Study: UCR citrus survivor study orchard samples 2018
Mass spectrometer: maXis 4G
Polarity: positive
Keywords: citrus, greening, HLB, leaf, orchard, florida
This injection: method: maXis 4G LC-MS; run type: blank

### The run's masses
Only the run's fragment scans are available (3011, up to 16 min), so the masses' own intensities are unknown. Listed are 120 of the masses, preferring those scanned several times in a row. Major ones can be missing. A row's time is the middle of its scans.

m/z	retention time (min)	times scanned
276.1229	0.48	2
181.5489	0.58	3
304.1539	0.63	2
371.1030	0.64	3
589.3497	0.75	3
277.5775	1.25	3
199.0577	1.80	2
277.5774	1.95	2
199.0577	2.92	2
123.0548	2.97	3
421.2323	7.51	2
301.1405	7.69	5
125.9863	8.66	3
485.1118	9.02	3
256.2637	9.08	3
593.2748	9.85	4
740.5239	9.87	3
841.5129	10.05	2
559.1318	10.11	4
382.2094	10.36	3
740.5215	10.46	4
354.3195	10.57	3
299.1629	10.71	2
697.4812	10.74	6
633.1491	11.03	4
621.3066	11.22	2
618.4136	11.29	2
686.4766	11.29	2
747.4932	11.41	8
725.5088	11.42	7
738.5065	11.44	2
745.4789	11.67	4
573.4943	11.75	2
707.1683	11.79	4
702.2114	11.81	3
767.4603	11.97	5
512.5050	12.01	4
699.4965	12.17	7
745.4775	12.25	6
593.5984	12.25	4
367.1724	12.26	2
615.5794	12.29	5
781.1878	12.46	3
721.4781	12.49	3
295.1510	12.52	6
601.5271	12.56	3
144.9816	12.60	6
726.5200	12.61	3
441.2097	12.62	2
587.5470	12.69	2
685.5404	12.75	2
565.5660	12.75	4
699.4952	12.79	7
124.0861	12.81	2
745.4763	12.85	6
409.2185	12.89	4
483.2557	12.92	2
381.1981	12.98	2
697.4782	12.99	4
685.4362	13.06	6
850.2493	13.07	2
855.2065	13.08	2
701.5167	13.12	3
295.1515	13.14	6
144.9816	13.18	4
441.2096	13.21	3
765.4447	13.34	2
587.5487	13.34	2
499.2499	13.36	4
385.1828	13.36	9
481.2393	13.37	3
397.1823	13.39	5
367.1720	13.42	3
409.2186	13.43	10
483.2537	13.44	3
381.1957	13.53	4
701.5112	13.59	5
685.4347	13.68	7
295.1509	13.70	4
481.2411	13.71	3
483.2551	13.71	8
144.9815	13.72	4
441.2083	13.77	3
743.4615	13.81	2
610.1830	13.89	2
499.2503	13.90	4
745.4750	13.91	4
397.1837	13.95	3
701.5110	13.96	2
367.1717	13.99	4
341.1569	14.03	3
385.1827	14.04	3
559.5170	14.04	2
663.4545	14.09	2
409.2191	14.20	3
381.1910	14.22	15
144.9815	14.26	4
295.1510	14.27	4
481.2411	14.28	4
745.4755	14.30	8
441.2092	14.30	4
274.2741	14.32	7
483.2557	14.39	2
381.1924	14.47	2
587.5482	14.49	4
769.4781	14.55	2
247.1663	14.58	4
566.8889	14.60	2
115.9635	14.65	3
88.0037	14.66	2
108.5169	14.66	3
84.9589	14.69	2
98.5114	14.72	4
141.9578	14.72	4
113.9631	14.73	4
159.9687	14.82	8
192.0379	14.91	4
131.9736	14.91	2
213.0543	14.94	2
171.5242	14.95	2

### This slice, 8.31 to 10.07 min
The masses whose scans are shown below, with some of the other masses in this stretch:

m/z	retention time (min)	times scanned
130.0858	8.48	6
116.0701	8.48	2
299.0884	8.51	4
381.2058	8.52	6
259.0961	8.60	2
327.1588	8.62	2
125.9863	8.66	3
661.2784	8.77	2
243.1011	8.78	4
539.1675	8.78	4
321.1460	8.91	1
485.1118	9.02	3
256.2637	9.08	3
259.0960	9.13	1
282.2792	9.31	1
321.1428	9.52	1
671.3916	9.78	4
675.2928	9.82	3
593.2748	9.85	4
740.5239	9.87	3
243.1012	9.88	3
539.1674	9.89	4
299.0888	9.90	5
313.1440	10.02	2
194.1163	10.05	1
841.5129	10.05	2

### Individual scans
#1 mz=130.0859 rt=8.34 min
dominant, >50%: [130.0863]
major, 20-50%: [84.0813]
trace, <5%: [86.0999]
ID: Ion C6H12NO2+, likely [M+H]+ of C6H11NO2; structure open. Likely class: Carboxylic acids and derivatives.
Fragment ions: m/z 84.0813 C5H10N+ (loss of CH2O2) | m/z 130.0863 C6H12NO2+ (precursor)
Candidates for C6H11NO2 [M+H]+, with the chance of each: Pipecolic acid, O=C(O)C1CCCCN1, p=19% | N-Methyl-L-proline, CN1CCCC1C(=O)O, p=5% | cycloleucine, NC1(C(=O)O)CCCC1, p=3% | not listed, p=73%

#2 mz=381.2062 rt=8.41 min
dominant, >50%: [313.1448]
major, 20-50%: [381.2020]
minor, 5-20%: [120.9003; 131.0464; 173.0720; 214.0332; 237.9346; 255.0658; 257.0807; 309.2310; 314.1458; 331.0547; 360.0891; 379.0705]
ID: Ion formula probably C24H29O4+.
Fragment ions: m/z 255.0658 C15H11O4+ | m/z 257.0807 C15H13O4+ | m/z 313.1448 C19H21O4+ (loss of C5H8) | m/z 381.2020 C24H29O4+ (precursor)

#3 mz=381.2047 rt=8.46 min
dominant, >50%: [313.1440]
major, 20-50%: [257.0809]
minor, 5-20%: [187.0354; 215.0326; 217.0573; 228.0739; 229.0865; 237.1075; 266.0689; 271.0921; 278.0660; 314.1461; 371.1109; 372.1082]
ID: Ion C24H29O4+, likely [M+H]+ of C24H28O4; structure open. This scan alone may not settle the call.
Fragment ions: m/z 215.0326 C12H7O4+ | m/z 229.0865 C14H13O3+ | m/z 257.0809 C15H13O4+ | m/z 313.1440 C19H21O4+ (loss of C5H8)
Candidates for C24H28O4 [M+H]+, with the chance of each: Ponfolin, C=CC(C)(C)Oc1c2c(c(C(C)(C)C=C)c3oc(=O)ccc13)OC(C)(C)C=C2, p=34% | Clausarin, C=CC(C)(C)c1cc2c(O)c3c(c(C(C)(C)C=C)c2oc1=O)OC(C)(C)C=C3, p=4% | not listed, p=62%

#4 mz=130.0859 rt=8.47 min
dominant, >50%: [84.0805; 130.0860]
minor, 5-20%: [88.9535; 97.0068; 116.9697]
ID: Ion C6H12NO2+, likely [M+H]+ of C6H11NO2; structure open. Likely class: Carboxylic acids and derivatives.
Fragment ions: m/z 84.0805 C5H10N+ (loss of CH2O2) | m/z 130.0860 C6H12NO2+ (precursor)
Candidates for C6H11NO2 [M+H]+, with the chance of each: cycloleucine, NC1(C(=O)O)CCCC1, p=26% | not listed, p=74%

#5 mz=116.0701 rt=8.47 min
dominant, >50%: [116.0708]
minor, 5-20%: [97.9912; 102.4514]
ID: Ion formula probably C5H10NO2+. This scan alone may not settle the call.

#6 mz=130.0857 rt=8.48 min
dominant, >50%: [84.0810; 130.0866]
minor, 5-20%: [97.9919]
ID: Ion C6H12NO2+, likely [M+H]+ of C6H11NO2; structure open. This scan alone may not settle the call.
Fragment ions: m/z 84.0810 C5H10N+ (loss of CH2O2) | m/z 130.0866 C6H12NO2+ (precursor)
Candidates for C6H11NO2 [M+H]+, with the chance of each: cycloleucine, NC1(C(=O)O)CCCC1, p=23% | not listed, p=77%

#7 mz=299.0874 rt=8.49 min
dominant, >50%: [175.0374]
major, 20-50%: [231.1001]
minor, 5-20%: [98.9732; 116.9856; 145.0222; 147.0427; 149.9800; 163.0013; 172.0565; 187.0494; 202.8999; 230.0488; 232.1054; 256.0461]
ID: Ion formula probably C15H16NaO5+. This scan alone may not settle the call.

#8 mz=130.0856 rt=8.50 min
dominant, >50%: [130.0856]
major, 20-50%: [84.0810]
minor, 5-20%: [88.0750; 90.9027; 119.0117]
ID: Ion formula probably C6H12NO2+.
Fragment ions: m/z 84.0810 C5H10N+ (loss of CH2O2) | m/z 88.0750 C4H10NO+ (loss of C2H2O) | m/z 130.0856 C6H12NO2+ (precursor)

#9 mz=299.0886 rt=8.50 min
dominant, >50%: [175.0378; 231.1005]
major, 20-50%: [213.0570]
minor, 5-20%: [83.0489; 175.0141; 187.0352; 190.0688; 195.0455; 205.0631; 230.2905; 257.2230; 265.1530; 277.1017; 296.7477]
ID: Ion formula probably C15H16NaO5+. This scan alone may not settle the call.

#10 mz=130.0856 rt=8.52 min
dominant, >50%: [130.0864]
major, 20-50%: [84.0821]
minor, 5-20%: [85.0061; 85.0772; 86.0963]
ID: Ion formula probably C6H12NO2+. This scan alone may not settle the call.

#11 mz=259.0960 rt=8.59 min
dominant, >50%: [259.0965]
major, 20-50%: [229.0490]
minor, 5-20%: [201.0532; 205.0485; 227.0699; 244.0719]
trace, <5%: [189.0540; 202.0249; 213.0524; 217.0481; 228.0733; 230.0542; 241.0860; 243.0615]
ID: Ion C15H15O4+, likely [M+H]+ of C15H14O4; structure open. Likely class: Coumarins and derivatives.
Fragment ions: m/z 189.0540 C11H9O3+ (loss of C4H6O) | m/z 205.0485 C11H9O4+ (loss of C4H6) | m/z 227.0699 C14H11O3+ (loss of CH4O) | m/z 229.0490 C13H9O4+ (loss of C2H6) | m/z 241.0860 C15H13O3+ (loss of H2O) | m/z 244.0719 C14H12O4+• | m/z 259.0965 C15H15O4+ (precursor)
Candidates for C15H14O4 [M+H]+, with the chance of each: Xanthoxyletin, COc1c2c(cc3oc(=O)ccc13)OC(C)(C)C=C2, p=24% | 5-Methoxyseselin, COc1cc2c(c3oc(=O)ccc13)C=CC(C)(C)O2, p=7% | not listed, p=69%

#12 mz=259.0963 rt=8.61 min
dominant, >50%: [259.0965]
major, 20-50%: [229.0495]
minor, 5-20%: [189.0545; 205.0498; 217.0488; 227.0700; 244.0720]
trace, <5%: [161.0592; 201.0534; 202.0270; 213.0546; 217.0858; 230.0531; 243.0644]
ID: Ion formula C15H15O4+; adduct and structure open. Likely class: Coumarins and derivatives.
Fragment ions: m/z 161.0592 C10H9O2+ (loss of C5H6O2) | m/z 189.0545 C11H9O3+ (loss of C4H6O) | m/z 205.0498 C11H9O4+ (loss of C4H6) | m/z 213.0546 C13H9O3+ (loss of C2H6O) | m/z 217.0488 C12H9O4+ (loss of C3H6) | m/z 217.0858 C13H13O3+ (loss of C2H2O) | m/z 227.0700 C14H11O3+ (loss of CH4O) | m/z 229.0495 C13H9O4+ (loss of C2H6) | m/z 243.0644 C14H11O4+ (loss of CH4) | m/z 244.0720 C14H12O4+• | m/z 259.0965 C15H15O4+ (precursor)

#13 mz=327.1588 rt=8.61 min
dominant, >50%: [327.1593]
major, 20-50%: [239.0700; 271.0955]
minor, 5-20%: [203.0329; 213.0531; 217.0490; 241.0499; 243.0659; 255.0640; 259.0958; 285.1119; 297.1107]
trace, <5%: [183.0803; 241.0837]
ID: Ion formula C20H23O4+; adduct and structure open.
Fragment ions: m/z 183.0803 C13H11O+ | m/z 203.0329 C11H7O4+ | m/z 217.0490 C12H9O4+ | m/z 239.0700 C15H11O3+ (loss of C5H12O) | m/z 241.0499 C14H9O4+ (loss of C6H14) | m/z 243.0659 C14H11O4+ (loss of C6H12) | m/z 255.0640 C15H11O4+ (loss of C5H12) | m/z 259.0958 C15H15O4+ (loss of C5H8) | m/z 271.0955 C16H15O4+ (loss of C4H8) | m/z 285.1119 C17H17O4+ (loss of C3H6) | m/z 297.1107 C18H17O4+ (loss of C2H6) | m/z 327.1593 C20H23O4+ (precursor)

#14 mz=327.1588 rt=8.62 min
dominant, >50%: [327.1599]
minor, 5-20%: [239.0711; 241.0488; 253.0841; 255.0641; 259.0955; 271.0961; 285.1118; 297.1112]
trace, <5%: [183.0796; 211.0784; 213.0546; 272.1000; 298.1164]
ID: Ion C20H23O4+, likely [M+H]+ of C20H22O4; structure open.
Fragment ions: m/z 183.0796 C13H11O+ | m/z 213.0546 C13H9O3+ | m/z 239.0711 C15H11O3+ (loss of C5H12O) | m/z 241.0488 C14H9O4+ (loss of C6H14) | m/z 255.0641 C15H11O4+ (loss of C5H12) | m/z 259.0955 C15H15O4+ (loss of C5H8) | m/z 271.0961 C16H15O4+ (loss of C4H8) | m/z 285.1118 C17H17O4+ (loss of C3H6) | m/z 297.1112 C18H17O4+ (loss of C2H6) | m/z 327.1599 C20H23O4+ (precursor)
Candidates for C20H22O4 [M+H]+, with the chance of each: Dentatin, C=CC(C)(C)c1c2c(c(OC)c3ccc(=O)oc13)C=CC(C)(C)O2, p=29% | C=CC(C)(C)c1c(OC)c2c(c3ccc(=O)oc13)OC(C)(C)C=C2, p=17% | not listed, p=54%

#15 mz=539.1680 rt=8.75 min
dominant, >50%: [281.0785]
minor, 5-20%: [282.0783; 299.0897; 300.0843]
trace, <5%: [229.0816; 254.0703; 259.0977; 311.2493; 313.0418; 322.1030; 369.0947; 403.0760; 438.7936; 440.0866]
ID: Ion formula C30H28NaO8+; adduct and structure open.
Fragment ions: m/z 281.0785 C15H14NaO4+

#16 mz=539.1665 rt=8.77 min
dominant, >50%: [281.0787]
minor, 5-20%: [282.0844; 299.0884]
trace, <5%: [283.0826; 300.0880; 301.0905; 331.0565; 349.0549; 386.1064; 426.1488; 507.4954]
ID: Ion formula C30H28NaO8+; adduct and structure open.
Fragment ions: m/z 281.0787 C15H14NaO4+ | m/z 299.0884 C15H16NaO5+

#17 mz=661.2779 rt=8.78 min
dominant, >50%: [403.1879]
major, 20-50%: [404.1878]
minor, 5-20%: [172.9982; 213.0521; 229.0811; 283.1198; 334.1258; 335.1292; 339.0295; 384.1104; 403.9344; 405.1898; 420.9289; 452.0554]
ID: Tentative formulas, best first: C24H45N4O17+, score 0.12. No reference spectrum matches.

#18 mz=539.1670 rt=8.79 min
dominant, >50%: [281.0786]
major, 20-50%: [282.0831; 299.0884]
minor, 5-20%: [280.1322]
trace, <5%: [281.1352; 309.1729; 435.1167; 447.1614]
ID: Ion formula C30H28NaO8+; adduct and structure open.
Fragment ions: m/z 281.0786 C15H14NaO4+ | m/z 299.0884 C15H16NaO5+

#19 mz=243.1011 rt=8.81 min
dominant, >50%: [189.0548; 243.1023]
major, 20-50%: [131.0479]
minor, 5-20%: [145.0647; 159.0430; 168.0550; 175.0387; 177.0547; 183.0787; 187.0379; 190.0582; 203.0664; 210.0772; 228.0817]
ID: Ion formula C15H15O3+; adduct and structure open. Likely class: Coumarins and derivatives.
Fragment ions: m/z 145.0647 C10H9O+ (loss of C5H6O2) | m/z 159.0430 C10H7O2+ (loss of C5H8O) | m/z 175.0387 C10H7O3+ (loss of C5H8) | m/z 177.0547 C10H9O3+ (loss of C5H6) | m/z 187.0379 C11H7O3+ (loss of C4H8) | m/z 189.0548 C11H9O3+ (loss of C4H6) | m/z 243.1023 C15H15O3+ (precursor)
Candidates for C15H16O4 [M+H-H2O]+, with the chance of each: Micromarin F, COc1ccc2ccc(=O)oc2c1CC=C(C)CO, p=13% | Auraptenol, C=C(C)C(O)Cc1c(OC)ccc2ccc(=O)oc12, p=9% | not listed, p=78%

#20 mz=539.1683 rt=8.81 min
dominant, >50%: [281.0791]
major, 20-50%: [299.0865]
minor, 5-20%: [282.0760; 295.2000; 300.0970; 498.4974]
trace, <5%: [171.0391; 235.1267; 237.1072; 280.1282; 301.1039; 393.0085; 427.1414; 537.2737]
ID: Ion formula C30H28NaO8+; adduct and structure open.
Fragment ions: m/z 281.0791 C15H14NaO4+

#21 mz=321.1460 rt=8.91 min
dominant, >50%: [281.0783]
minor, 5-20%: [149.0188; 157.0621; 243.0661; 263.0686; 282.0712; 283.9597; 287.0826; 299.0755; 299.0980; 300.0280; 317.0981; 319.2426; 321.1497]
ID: Ion formula C19H22NaO3+; adduct and structure open. Another ion of the same compound would help confirm this. Much of the strong signal is not assigned to this ion.

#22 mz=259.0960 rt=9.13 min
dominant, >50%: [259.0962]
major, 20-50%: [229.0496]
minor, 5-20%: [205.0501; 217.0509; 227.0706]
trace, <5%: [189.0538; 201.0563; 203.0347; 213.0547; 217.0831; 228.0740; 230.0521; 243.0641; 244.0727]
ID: Ion formula C15H15O4+; adduct and structure open. Likely class: Coumarins and derivatives.
Fragment ions: m/z 189.0538 C11H9O3+ (loss of C4H6O) | m/z 203.0347 C11H7O4+ (loss of C4H8) | m/z 205.0501 C11H9O4+ (loss of C4H6) | m/z 213.0547 C13H9O3+ (loss of C2H6O) | m/z 227.0706 C14H11O3+ (loss of CH4O) | m/z 229.0496 C13H9O4+ (loss of C2H6) | m/z 243.0641 C14H11O4+ (loss of CH4) | m/z 244.0727 C14H12O4+• | m/z 259.0962 C15H15O4+ (precursor)

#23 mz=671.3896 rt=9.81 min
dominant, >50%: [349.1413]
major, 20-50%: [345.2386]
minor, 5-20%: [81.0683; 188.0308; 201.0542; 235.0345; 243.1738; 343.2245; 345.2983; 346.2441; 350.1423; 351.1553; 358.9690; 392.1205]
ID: Ion C38H51N6O5+, likely [M+H]+ of C38H50N6O5; structure open. This scan alone may not settle the call.
Fragment ions: m/z 188.0308 C5H6N3O5+ | m/z 201.0542 C12H9O3+ | m/z 235.0345 C10H7N2O5+ | m/z 243.1738 C17H23O+ | m/z 343.2245 C18H27N6O+ | m/z 351.1553 C18H19N6O2+

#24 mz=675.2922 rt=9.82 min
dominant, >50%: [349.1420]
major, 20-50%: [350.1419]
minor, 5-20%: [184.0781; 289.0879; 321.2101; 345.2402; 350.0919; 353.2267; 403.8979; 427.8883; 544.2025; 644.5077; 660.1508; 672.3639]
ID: Ion C40H44NaO8+, likely [2M+Na]+ of C20H22O4; structure open. Another ion of the same compound would help confirm this.
Fragment ions: m/z 289.0879 C10H18NaO8+ | m/z 345.2402 C20H34NaO3+ | m/z 353.2267 C27H29+

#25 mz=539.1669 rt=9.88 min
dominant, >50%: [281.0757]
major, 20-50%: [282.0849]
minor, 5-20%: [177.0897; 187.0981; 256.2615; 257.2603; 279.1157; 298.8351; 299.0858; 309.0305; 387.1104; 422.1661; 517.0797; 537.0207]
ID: Ion formula C30H28NaO8+; adduct and structure open.

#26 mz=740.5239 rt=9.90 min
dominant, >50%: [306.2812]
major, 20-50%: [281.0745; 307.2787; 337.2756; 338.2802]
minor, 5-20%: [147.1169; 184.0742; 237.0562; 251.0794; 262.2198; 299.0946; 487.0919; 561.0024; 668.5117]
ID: Ion formula C41H75NO8P+; adduct and structure open.

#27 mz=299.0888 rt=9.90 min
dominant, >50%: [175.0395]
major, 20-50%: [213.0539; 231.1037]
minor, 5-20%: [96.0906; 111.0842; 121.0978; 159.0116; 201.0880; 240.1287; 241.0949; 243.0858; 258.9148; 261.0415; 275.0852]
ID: Ion formula probably C15H16NaO5+.
Fragment ions: m/z 175.0395 C10H7O3+ | m/z 201.0880 C11H14NaO2+ (loss of C4H2O3) | m/z 213.0539 C13H9O3+

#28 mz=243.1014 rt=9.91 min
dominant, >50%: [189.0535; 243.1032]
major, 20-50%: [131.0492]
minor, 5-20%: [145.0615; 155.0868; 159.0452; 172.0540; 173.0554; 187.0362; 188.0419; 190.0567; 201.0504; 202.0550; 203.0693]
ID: Tentative formulas, best first: C15H15O3+, score 0.52. Under C15H15O3+: fragments: 203.0693 C12H11O3+, 189.0535 C11H9O3+, 131.0492 C9H7O+. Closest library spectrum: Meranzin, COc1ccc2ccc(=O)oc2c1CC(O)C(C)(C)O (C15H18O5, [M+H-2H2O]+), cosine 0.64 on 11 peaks; too weak to name it.

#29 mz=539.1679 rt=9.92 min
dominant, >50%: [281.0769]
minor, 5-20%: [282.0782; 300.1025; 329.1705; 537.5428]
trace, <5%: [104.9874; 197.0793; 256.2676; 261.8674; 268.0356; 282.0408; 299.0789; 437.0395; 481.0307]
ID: Ion formula probably C30H28NaO8+.
Fragment ions: m/z 197.0793 C8H14NaO4+ | m/z 281.0769 C15H14NaO4+

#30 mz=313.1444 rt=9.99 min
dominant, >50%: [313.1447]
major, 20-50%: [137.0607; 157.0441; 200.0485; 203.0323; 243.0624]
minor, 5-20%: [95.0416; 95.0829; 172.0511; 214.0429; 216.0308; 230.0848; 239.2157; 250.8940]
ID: Ion formula probably C19H21O4+. This scan alone may not settle the call. Much of the strong signal is not assigned to this ion.

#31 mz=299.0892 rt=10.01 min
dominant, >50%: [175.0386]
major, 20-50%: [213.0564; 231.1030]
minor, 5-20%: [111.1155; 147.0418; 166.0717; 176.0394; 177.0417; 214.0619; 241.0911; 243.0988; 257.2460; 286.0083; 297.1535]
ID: Ion formula probably C15H16NaO5+.

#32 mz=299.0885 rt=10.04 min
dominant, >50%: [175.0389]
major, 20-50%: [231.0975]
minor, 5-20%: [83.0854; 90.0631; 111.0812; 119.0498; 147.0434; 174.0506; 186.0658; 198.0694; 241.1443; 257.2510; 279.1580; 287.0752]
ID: Ion formula probably C15H16NaO5+. This scan alone may not settle the call.
Fragment ions: m/z 83.0854 C6H11+ | m/z 111.0812 C7H11O+ | m/z 119.0498 C8H7O+ | m/z 147.0434 C9H7O2+ | m/z 175.0389 C10H7O3+

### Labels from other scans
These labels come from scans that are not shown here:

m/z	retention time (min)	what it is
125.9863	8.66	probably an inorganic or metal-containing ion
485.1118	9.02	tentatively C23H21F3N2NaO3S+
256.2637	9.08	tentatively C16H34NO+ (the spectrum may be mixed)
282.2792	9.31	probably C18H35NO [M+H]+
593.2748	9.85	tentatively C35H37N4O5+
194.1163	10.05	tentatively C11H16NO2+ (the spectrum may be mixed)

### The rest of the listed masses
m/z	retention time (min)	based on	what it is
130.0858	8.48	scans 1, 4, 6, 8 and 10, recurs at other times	probably C6H11NO2 [M+H]+ (perhaps background, or a peak's tail)
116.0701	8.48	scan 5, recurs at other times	tentatively C5H10NO2+ (perhaps background, or a peak's tail)
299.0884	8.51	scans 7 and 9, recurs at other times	tentatively C15H16NaO5+ (perhaps background, or a peak's tail)
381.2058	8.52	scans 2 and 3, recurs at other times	probably C24H28O4 [M+H]+ (perhaps background, or a peak's tail)
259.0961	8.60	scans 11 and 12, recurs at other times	probably C15H14O4 [M+H]+ (perhaps background, or a peak's tail)
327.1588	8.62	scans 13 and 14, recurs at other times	probably C20H22O4 [M+H]+ (perhaps background, or a peak's tail)
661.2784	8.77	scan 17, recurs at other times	not assigned (perhaps background, or a peak's tail)
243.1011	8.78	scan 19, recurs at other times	C15H15O3+ (perhaps background, or a peak's tail)
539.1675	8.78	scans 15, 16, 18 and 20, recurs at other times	C30H28NaO8+ (perhaps background, or a peak's tail)
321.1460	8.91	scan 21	probably C19H22NaO3+ (the spectrum may be mixed)
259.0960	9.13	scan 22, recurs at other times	C15H15O4+ (perhaps background, or a peak's tail)
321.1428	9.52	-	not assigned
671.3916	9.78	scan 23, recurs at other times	probably C38H50N6O5 [M+H]+ (perhaps background, or a peak's tail)
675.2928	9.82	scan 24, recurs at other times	probably C20H22O4 [2M+Na]+ (perhaps background, or a peak's tail)
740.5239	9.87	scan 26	probably C41H75NO8P+
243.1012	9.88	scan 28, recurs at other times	not assigned (perhaps background, or a peak's tail)
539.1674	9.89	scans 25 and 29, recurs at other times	probably C30H28NaO8+ (perhaps background, or a peak's tail)
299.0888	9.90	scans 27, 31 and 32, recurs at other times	tentatively C15H16NaO5+ (perhaps background, or a peak's tail)
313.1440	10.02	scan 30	tentatively C19H21O4+ (the spectrum may be mixed)
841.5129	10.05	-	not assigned